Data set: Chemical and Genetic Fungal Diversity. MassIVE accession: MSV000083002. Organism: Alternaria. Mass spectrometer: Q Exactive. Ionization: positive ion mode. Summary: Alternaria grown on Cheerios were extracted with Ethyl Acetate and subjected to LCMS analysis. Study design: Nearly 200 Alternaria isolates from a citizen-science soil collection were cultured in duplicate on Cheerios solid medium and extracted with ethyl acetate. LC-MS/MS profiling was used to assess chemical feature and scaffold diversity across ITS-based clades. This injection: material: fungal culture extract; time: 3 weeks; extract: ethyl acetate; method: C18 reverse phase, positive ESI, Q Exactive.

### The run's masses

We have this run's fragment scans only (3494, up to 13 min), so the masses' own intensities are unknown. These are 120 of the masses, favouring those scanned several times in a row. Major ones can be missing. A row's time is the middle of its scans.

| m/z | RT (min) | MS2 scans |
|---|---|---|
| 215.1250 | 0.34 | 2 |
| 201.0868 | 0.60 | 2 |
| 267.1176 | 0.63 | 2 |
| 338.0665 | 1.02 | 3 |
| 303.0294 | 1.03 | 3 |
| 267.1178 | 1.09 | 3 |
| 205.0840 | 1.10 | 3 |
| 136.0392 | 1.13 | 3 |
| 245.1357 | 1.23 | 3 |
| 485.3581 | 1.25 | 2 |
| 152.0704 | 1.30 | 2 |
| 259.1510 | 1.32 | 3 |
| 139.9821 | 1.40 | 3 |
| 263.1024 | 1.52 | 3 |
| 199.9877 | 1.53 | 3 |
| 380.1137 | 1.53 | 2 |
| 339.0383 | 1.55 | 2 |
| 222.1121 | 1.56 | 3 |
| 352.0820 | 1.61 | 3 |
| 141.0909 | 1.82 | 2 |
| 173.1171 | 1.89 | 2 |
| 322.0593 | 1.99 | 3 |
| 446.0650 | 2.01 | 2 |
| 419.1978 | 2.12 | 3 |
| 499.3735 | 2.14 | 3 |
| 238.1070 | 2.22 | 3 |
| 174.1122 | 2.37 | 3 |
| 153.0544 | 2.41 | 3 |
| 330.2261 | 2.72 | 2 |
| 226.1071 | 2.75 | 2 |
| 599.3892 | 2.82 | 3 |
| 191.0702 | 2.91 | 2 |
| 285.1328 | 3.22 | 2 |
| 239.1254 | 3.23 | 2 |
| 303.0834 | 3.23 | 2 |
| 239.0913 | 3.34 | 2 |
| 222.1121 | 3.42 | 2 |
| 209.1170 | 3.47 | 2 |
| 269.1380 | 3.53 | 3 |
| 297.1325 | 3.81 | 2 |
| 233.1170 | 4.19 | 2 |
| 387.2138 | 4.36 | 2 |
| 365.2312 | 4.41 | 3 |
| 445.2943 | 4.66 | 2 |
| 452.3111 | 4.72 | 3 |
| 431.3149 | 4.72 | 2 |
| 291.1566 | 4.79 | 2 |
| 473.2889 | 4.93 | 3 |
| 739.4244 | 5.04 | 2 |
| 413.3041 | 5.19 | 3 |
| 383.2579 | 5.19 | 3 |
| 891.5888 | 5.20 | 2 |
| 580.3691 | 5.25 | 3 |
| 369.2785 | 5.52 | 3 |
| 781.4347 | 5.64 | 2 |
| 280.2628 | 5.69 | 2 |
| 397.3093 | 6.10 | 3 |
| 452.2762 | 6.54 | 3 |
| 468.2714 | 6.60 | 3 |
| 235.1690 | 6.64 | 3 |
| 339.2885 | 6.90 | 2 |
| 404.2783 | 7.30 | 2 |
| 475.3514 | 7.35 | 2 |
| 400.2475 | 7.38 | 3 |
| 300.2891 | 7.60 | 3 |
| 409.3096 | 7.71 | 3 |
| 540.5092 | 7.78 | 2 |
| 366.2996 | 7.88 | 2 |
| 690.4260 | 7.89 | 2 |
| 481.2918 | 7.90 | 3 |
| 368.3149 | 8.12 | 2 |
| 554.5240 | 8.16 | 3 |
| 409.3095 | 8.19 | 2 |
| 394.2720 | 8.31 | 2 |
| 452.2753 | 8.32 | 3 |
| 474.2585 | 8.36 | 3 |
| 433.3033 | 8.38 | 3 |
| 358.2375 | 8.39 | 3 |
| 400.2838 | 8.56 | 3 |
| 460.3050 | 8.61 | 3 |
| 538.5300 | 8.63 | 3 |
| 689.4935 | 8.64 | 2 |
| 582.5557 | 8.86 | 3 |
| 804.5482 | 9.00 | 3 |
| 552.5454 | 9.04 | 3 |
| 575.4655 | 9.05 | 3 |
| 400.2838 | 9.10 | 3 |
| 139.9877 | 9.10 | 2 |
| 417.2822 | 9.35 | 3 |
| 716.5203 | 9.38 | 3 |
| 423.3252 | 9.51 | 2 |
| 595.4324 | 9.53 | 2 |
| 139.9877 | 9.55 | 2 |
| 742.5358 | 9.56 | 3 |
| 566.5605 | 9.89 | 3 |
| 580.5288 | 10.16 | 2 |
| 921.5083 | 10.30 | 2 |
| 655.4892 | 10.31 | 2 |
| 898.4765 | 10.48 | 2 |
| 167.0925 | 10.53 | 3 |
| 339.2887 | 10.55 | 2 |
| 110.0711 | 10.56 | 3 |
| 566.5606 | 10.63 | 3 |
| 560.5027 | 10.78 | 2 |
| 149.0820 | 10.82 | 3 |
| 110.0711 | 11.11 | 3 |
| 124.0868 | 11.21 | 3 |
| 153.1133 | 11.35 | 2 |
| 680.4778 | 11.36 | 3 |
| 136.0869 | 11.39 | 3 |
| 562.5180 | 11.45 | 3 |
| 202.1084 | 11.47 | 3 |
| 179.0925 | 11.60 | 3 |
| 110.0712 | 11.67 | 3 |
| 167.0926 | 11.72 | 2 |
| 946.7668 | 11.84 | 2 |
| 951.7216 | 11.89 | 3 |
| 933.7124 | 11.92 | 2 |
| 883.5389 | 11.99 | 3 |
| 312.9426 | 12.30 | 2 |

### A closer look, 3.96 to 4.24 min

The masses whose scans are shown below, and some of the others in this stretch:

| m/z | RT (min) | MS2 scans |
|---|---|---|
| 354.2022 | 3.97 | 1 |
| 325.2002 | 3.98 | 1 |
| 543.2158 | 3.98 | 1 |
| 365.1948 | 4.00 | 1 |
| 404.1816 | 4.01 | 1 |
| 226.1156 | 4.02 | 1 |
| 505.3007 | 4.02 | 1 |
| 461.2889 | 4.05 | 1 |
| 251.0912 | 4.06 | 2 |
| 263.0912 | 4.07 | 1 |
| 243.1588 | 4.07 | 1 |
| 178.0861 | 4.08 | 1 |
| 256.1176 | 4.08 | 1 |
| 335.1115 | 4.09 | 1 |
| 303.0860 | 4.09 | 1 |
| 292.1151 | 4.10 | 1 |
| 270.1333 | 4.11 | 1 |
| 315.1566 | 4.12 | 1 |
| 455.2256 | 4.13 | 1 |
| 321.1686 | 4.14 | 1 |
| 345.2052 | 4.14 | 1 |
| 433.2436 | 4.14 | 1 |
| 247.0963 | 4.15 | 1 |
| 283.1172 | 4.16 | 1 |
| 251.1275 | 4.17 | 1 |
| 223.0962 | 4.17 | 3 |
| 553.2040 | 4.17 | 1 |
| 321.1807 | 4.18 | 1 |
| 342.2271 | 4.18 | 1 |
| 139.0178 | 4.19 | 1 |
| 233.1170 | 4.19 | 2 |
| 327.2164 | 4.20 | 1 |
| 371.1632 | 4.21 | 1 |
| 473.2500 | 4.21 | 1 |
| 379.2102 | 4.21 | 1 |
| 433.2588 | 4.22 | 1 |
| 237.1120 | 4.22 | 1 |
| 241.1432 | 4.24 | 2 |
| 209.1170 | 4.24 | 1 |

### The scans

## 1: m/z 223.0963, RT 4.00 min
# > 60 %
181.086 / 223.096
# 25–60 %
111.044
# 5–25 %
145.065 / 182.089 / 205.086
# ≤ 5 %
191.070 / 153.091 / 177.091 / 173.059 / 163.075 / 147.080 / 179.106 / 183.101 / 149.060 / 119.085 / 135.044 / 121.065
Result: The ion is C12H15O4+. Confidence 1.00.
Peak assignments: m/z 223.096 C12H15O4+ (precursor) | m/z 205.086 C12H13O3+ loss of H2O | m/z 191.070 C11H11O3+ loss of CH4O | m/z 181.086 C10H13O3+ loss of C2H2O | m/z 153.091 C9H13O2+ loss of C3H2O2 | m/z 145.065 C10H9O+ loss of C2H6O3 | m/z 111.044 C6H7O2+

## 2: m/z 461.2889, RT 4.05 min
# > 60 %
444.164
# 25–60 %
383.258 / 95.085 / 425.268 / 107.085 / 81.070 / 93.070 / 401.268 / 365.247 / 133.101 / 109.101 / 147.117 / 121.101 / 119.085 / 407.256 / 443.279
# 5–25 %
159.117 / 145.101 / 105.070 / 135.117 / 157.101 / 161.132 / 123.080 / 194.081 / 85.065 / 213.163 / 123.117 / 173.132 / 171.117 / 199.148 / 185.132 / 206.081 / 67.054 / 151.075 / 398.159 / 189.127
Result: The ion is C27H41O6+. Confidence 1.00.
Peak assignments: m/z 443.279 C27H39O5+ loss of H2O | m/z 425.268 C27H37O4+ loss of 2 H2O | m/z 407.256 C27H35O3+ loss of 3 H2O | m/z 401.268 C25H37O4+ loss of C2H4O2 | m/z 383.258 C25H35O3+ loss of C2H6O3 | m/z 365.247 C25H33O2+ | m/z 213.163 C16H21+ | m/z 199.148 C15H19+ | m/z 189.127 C13H17O+ | m/z 185.132 C14H17+ | m/z 173.132 C13H17+ | m/z 171.117 C13H15+ | m/z 161.132 C12H17+ | m/z 159.117 C12H15+ | m/z 157.101 C12H13+ | m/z 151.075 C9H11O2+ | m/z 147.117 C11H15+ | m/z 145.101 C11H13+ | m/z 135.117 C10H15+ | m/z 133.101 C10H13+ | m/z 123.117 C9H15+ | m/z 123.080 C8H11O+ | m/z 119.085 C9H11+ | m/z 109.101 C8H13+ | m/z 107.085 C8H11+ | m/z 105.070 C8H9+ | m/z 95.085 C7H11+ | m/z 93.070 C7H9+ | m/z 85.065 C5H9O+ | m/z 81.070 C6H9+ | m/z 67.054 C5H7+

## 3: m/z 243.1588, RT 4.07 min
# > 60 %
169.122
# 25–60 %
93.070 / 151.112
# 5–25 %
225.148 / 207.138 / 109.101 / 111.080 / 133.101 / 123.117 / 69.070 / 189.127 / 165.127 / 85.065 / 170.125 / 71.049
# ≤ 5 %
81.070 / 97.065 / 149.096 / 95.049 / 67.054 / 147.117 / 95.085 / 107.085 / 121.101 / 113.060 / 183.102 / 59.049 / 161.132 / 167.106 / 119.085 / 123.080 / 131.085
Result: Ion C13H23O4+, likely [M+H]+ of C13H22O4; structure open. Confidence 0.97.
Peak assignments: m/z 225.148 C13H21O3+ loss of H2O | m/z 207.138 C13H19O2+ loss of 2 H2O | m/z 189.127 C13H17O+ loss of 3 H2O | m/z 169.122 C10H17O2+ loss of C3H6O2 | m/z 165.127 C11H17O+ loss of C2H6O3 | m/z 151.112 C10H15O+ loss of C3H8O3 | m/z 149.096 C10H13O+ | m/z 133.101 C10H13+ | m/z 123.117 C9H15+ | m/z 111.080 C7H11O+ | m/z 109.101 C8H13+ | m/z 97.065 C6H9O+ | m/z 93.070 C7H9+ | m/z 85.065 C5H9O+ | m/z 81.070 C6H9+ | m/z 71.049 C4H7O+ | m/z 69.070 C5H9+

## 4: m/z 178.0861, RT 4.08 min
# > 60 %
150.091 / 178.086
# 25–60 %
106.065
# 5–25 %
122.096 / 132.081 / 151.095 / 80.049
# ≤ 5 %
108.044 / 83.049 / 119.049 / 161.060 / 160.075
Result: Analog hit: 6-Amino-2H-chromen-2-one | Nc1ccc2oc(=O)ccc2c1 | [M+H]+ | delta +16.0313 | +CH4. Ion C10H12NO2+, neutral C10H11NO2. Treat the relationship as a lead only.
Peak assignments: m/z 178.086 C10H12NO2+ (precursor) | m/z 160.075 C10H10NO+ loss of H2O | m/z 150.091 C9H12NO+ loss of CO | m/z 132.081 C9H10N+ loss of CH2O2 | m/z 122.096 C8H12N+ loss of C2O2 | m/z 106.065 C7H8N+ loss of C3H4O2

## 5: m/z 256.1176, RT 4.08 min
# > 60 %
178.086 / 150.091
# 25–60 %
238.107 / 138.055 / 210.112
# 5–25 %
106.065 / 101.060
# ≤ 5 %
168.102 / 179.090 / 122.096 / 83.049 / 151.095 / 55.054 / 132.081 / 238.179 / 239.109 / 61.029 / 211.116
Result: Ion C12H18NO5+, likely [M+H]+ of C12H17NO5; structure open. Confidence 0.96.
Peak assignments: m/z 238.107 C12H16NO4+ loss of H2O | m/z 210.112 C11H16NO3+ loss of CH2O2 | m/z 178.086 C10H12NO2+ loss of C2H6O3 | m/z 168.102 C9H14NO2+ loss of C3H4O3 | m/z 150.091 C9H12NO+ | m/z 138.055 C7H8NO2+ | m/z 106.065 C7H8N+ | m/z 101.060 C5H9O2+

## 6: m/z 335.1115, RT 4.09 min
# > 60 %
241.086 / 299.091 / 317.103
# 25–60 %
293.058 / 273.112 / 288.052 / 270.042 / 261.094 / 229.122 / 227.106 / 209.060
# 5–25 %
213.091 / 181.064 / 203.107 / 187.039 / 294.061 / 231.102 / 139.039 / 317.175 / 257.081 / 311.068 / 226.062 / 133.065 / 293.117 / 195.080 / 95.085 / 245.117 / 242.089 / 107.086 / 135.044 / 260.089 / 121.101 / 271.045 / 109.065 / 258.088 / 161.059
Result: Ion formula probably C17H19O7+. Confidence 0.87.
Peak assignments: m/z 299.091 C17H15O5+ loss of 2 H2O | m/z 273.112 C16H17O4+ loss of CH2O3 | m/z 260.089 C11H16O7+• | m/z 257.081 C15H13O4+ loss of C2H6O3 | m/z 245.117 C15H17O3+ loss of C2H2O4 | m/z 241.086 C15H13O3+ loss of C2H6O4 | m/z 231.102 C14H15O3+ | m/z 229.122 C15H17O2+ | m/z 227.106 C15H15O2+ | m/z 226.062 C14H10O3+• | m/z 213.091 C14H13O2+ | m/z 209.060 C14H9O2+ | m/z 203.107 C13H15O2+ | m/z 195.080 C14H11O+ | m/z 187.039 C11H7O3+ | m/z 181.064 C13H9O+ | m/z 161.059 C10H9O2+ | m/z 139.039 C7H7O3+ | m/z 135.044 C8H7O2+ | m/z 133.065 C9H9O+ | m/z 109.065 C7H9O+ | m/z 107.086 C8H11+ | m/z 95.085 C7H11+

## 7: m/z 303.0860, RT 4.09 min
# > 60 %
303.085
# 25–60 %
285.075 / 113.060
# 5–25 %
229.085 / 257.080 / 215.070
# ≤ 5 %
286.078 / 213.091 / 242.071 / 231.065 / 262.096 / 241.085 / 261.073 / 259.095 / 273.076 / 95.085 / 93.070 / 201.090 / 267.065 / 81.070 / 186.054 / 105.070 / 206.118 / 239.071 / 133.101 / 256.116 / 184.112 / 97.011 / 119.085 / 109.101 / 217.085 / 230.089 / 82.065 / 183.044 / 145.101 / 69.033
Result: Ion C16H15O6+, likely [M+H]+ of C16H14O6; structure open. Confidence 0.89.
Peak assignments: m/z 303.085 C16H15O6+ (precursor) | m/z 285.075 C16H13O5+ loss of H2O | m/z 273.076 C15H13O5+ loss of CH2O | m/z 267.065 C16H11O4+ loss of 2 H2O | m/z 257.080 C15H13O4+ loss of CH2O2 | m/z 241.085 C15H13O3+ loss of CH2O3 | m/z 231.065 C13H11O4+ loss of C3H4O2 | m/z 229.085 C14H13O3+ loss of C2H2O3 | m/z 215.070 C13H11O3+ loss of C3H4O3 | m/z 213.091 C14H13O2+ loss of C2H2O4 | m/z 201.090 C13H13O2+ | m/z 113.060 C6H9O2+ | m/z 93.070 C7H9+ | m/z 81.070 C6H9+

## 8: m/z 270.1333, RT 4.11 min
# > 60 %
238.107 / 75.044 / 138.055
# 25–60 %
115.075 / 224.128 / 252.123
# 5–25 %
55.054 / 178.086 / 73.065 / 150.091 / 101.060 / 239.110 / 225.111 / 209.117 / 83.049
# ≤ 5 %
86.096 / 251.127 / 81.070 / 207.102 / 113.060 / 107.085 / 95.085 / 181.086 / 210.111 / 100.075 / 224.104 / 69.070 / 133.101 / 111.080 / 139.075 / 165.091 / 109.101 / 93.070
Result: Ion C13H20NO5+, likely [M+H]+ of C13H19NO5; structure open. Confidence 0.89.
Peak assignments: m/z 252.123 C13H18NO4+ loss of H2O | m/z 238.107 C12H16NO4+ loss of CH4O | m/z 225.111 C12H17O4+ loss of CH3NO | m/z 224.128 C12H18NO3+ loss of CH2O2 | m/z 209.117 C12H17O3+ loss of CH3NO2 | m/z 178.086 C10H12NO2+ loss of C3H8O3 | m/z 150.091 C9H12NO+ | m/z 138.055 C7H8NO2+ | m/z 115.075 C6H11O2+ | m/z 101.060 C5H9O2+ | m/z 83.049 C5H7O+ | m/z 75.044 C3H7O2+ | m/z 73.065 C4H9O+ | m/z 55.054 C4H7+

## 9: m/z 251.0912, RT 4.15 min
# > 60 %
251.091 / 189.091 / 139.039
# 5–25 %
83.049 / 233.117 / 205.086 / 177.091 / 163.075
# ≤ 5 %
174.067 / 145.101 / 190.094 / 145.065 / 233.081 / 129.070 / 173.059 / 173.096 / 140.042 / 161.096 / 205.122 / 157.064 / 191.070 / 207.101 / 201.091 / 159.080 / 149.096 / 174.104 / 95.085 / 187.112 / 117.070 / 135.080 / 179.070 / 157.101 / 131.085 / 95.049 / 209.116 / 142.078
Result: Ion C13H15O5+, likely [M+H]+ of C13H14O5; structure open. Confidence 0.94.
Peak assignments: m/z 251.091 C13H15O5+ (precursor) | m/z 233.081 C13H13O4+ loss of H2O | m/z 205.086 C12H13O3+ loss of CH2O2 | m/z 189.091 C12H13O2+ loss of CH2O3 | m/z 177.091 C11H13O2+ loss of C2H2O3 | m/z 173.096 C12H13O+ loss of CH2O4 | m/z 173.059 C11H9O2+ loss of C2H6O3 | m/z 163.075 C10H11O2+ loss of C3H4O3 | m/z 161.096 C11H13O+ loss of C2H2O4 | m/z 145.101 C11H13+ | m/z 145.065 C10H9O+ | m/z 139.039 C7H7O3+ | m/z 129.070 C10H9+ | m/z 83.049 C5H7O+

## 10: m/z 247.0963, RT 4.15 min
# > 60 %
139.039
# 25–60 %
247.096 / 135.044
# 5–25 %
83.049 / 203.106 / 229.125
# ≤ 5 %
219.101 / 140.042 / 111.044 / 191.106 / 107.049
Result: The ion is C14H15O4+. Confidence 1.00.
Peak assignments: m/z 247.096 C14H15O4+ (precursor) | m/z 219.101 C13H15O3+ loss of CO | m/z 203.106 C13H15O2+ loss of CO2 | m/z 139.039 C7H7O3+ | m/z 135.044 C8H7O2+ | m/z 83.049 C5H7O+
Ranked candidates: 0.07 COc1cc(-c2c(C)cccc2O)oc(=O)c1C as [M+H]+ (in silico) | 0.06 Infectopyrone, COc1cc(C(C)=CC(C)=CC(=O)O)oc(=O)c1C as [M+H-H2O]+ | 0.03 COc1cc(=O)oc(C=CC=CC=CC=O)c1C as [M+H]+ (in silico) | 0.84 something else

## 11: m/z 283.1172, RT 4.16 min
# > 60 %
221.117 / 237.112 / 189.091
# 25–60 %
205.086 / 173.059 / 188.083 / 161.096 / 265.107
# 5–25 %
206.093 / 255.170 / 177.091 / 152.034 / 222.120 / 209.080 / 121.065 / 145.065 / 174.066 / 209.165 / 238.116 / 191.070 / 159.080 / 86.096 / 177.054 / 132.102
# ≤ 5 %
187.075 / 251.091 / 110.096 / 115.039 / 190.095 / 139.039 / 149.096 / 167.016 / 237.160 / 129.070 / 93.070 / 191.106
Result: Ion C14H19O6+, likely [M+H]+ of C14H18O6; structure open. Confidence 0.91.
Peak assignments: m/z 265.107 C14H17O5+ loss of H2O | m/z 251.091 C13H15O5+ loss of CH4O | m/z 237.112 C13H17O4+ loss of CH2O2 | m/z 221.117 C13H17O3+ loss of CH2O3 | m/z 209.080 C11H13O4+ loss of C3H6O2 | m/z 206.093 C12H14O3+• | m/z 205.086 C12H13O3+ loss of C2H6O3 | m/z 191.070 C11H11O3+ loss of C3H8O3 | m/z 189.091 C12H13O2+ loss of C2H6O4 | m/z 188.083 C12H12O2+• | m/z 187.075 C12H11O2+ | m/z 177.091 C11H13O2+ | m/z 177.054 C10H9O3+ | m/z 173.059 C11H9O2+ | m/z 161.096 C11H13O+ | m/z 159.080 C11H11O+ | m/z 145.065 C10H9O+ | m/z 121.065 C8H9O+ | m/z 115.039 C5H7O3+

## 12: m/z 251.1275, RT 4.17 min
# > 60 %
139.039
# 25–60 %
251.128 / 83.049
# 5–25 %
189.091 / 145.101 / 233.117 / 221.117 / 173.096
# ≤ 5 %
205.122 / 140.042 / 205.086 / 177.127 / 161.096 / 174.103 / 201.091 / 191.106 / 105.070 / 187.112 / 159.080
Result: Ion C14H19O4+, likely [M+H]+ of C14H18O4; structure open. Confidence 0.97.
Peak assignments: m/z 251.128 C14H19O4+ (precursor) | m/z 233.117 C14H17O3+ loss of H2O | m/z 221.117 C13H17O3+ loss of CH2O | m/z 205.122 C13H17O2+ loss of CH2O2 | m/z 189.091 C12H13O2+ loss of C2H6O2 | m/z 173.096 C12H13O+ loss of C2H6O3 | m/z 145.101 C11H13+ | m/z 139.039 C7H7O3+ | m/z 83.049 C5H7O+

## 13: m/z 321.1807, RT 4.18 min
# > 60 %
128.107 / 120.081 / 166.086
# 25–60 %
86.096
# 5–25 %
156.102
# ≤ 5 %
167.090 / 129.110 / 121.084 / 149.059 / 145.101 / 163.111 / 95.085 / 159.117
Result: Level 3: related to the [M+H]+ ion of Valylphenylalanine, CC(C)C(N)C(=O)NC(Cc1ccccc1)C(=O)O, with +C3H4O (+56.0262 Da). Likely C17H24N2O4, observed as [M+H]+. Treat the relationship as a lead only.
Peak assignments: m/z 166.086 C9H12NO2+ | m/z 149.059 C9H9O2+ | m/z 128.107 C7H14NO+ | m/z 120.081 C8H10N+

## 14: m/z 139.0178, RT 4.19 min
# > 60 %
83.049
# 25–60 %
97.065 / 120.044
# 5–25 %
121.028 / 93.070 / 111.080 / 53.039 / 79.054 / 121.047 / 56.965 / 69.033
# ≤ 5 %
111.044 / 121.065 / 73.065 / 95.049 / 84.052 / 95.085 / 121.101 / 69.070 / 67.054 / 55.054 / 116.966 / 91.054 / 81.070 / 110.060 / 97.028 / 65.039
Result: Reads as calcium adduct ion (CaC4H7N2O+). This scan alone may not settle the call. Confidence 0.77.

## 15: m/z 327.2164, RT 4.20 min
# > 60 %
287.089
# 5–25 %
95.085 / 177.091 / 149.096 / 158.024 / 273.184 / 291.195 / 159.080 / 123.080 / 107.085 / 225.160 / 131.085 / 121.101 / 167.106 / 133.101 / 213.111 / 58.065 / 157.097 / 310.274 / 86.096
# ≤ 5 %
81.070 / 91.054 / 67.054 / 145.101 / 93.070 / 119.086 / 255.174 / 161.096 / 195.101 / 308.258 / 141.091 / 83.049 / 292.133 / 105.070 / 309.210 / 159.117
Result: Ion formula probably C18H31O5+. Some main peaks are unassigned, so the spectrum may be mixed.

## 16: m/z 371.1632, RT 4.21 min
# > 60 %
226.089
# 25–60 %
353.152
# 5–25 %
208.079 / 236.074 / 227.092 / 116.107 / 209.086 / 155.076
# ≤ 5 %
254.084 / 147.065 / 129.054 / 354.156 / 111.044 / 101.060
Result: Mass differences fit H2O to 353.152. Tentative formulas, best first: C17H27N2O5S+, score 0.71. The first would be C17H26N2O5S as [M+H]+. Assuming C17H27N2O5S+: fragment formulas: 353.152 C17H25N2O4S+, 254.084 C12H16NO3S+, 236.074 C12H14NO2S+, 226.089 C11H16NO2S+, 208.079 C11H14NOS+, 116.107 C6H14NO+.

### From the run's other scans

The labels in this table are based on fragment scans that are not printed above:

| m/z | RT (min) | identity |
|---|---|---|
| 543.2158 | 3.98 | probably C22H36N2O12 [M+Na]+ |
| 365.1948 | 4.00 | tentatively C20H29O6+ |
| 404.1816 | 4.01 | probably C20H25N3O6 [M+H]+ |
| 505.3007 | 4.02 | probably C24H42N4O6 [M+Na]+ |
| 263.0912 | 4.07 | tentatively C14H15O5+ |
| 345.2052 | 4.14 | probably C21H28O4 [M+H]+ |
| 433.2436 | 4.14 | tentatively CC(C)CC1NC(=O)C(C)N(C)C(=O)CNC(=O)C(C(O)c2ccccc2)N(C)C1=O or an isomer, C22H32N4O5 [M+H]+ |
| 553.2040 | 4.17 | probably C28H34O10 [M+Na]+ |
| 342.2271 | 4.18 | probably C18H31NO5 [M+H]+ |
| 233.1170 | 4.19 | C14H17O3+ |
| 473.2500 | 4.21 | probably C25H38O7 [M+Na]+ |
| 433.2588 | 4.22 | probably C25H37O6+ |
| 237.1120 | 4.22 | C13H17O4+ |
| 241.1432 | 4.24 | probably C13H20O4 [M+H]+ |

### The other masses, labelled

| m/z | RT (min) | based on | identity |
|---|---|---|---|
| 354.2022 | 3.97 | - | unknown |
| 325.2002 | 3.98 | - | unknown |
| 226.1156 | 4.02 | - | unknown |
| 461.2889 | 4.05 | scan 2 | C27H41O6+ |
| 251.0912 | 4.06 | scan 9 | probably C13H14O5 [M+H]+ |
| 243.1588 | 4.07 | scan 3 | probably C13H22O4 [M+H]+ |
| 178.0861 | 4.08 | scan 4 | probably C10H11NO2 [M+H]+ |
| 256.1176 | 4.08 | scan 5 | probably C12H17NO5 [M+H]+ |
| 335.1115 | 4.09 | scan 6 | tentatively C17H19O7+ |
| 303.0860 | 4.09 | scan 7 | probably C16H14O6 [M+H]+ |
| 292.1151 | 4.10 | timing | probably [M+Na]+ of the molecule that gives 270.1333 (C13H19NO5) |
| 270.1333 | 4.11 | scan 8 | probably C13H19NO5 [M+H]+ |
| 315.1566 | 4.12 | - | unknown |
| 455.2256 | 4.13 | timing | probably [M+Na]+ of the molecule that gives 433.2436 (C22H32N4O5) |
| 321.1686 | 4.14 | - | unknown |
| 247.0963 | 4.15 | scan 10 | C14H15O4+ |
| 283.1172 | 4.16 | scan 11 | probably C14H18O6 [M+H]+ |
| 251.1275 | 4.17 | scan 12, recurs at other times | probably C14H18O4 [M+H]+ (perhaps background, or a peak's tail) |
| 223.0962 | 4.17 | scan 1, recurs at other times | C12H15O4+ (perhaps background, or a peak's tail) |
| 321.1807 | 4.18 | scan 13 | probably C17H24N2O4 [M+H]+ |
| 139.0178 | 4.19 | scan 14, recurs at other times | probably a calcium adduct ion (perhaps background, or a peak's tail) |
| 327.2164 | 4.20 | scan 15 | tentatively C18H31O5+ (the spectrum may be mixed) |
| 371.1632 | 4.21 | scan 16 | unknown |
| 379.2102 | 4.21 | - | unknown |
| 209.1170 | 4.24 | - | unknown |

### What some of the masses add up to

- At 4.11 min, 2 masses probably come from one molecule, C13H19NO5: 270.1333 [M+H]+ and 292.1151 [M+Na]+.
- At 4.14 min, 2 masses probably come from one molecule, tentatively CC(C)CC1NC(=O)C(C)N(C)C(=O)CNC(=O)C(C(O)c2ccccc2)N(C)C1=O or an isomer (C22H32N4O5): 433.2436 [M+H]+ and 455.2256 [M+Na]+.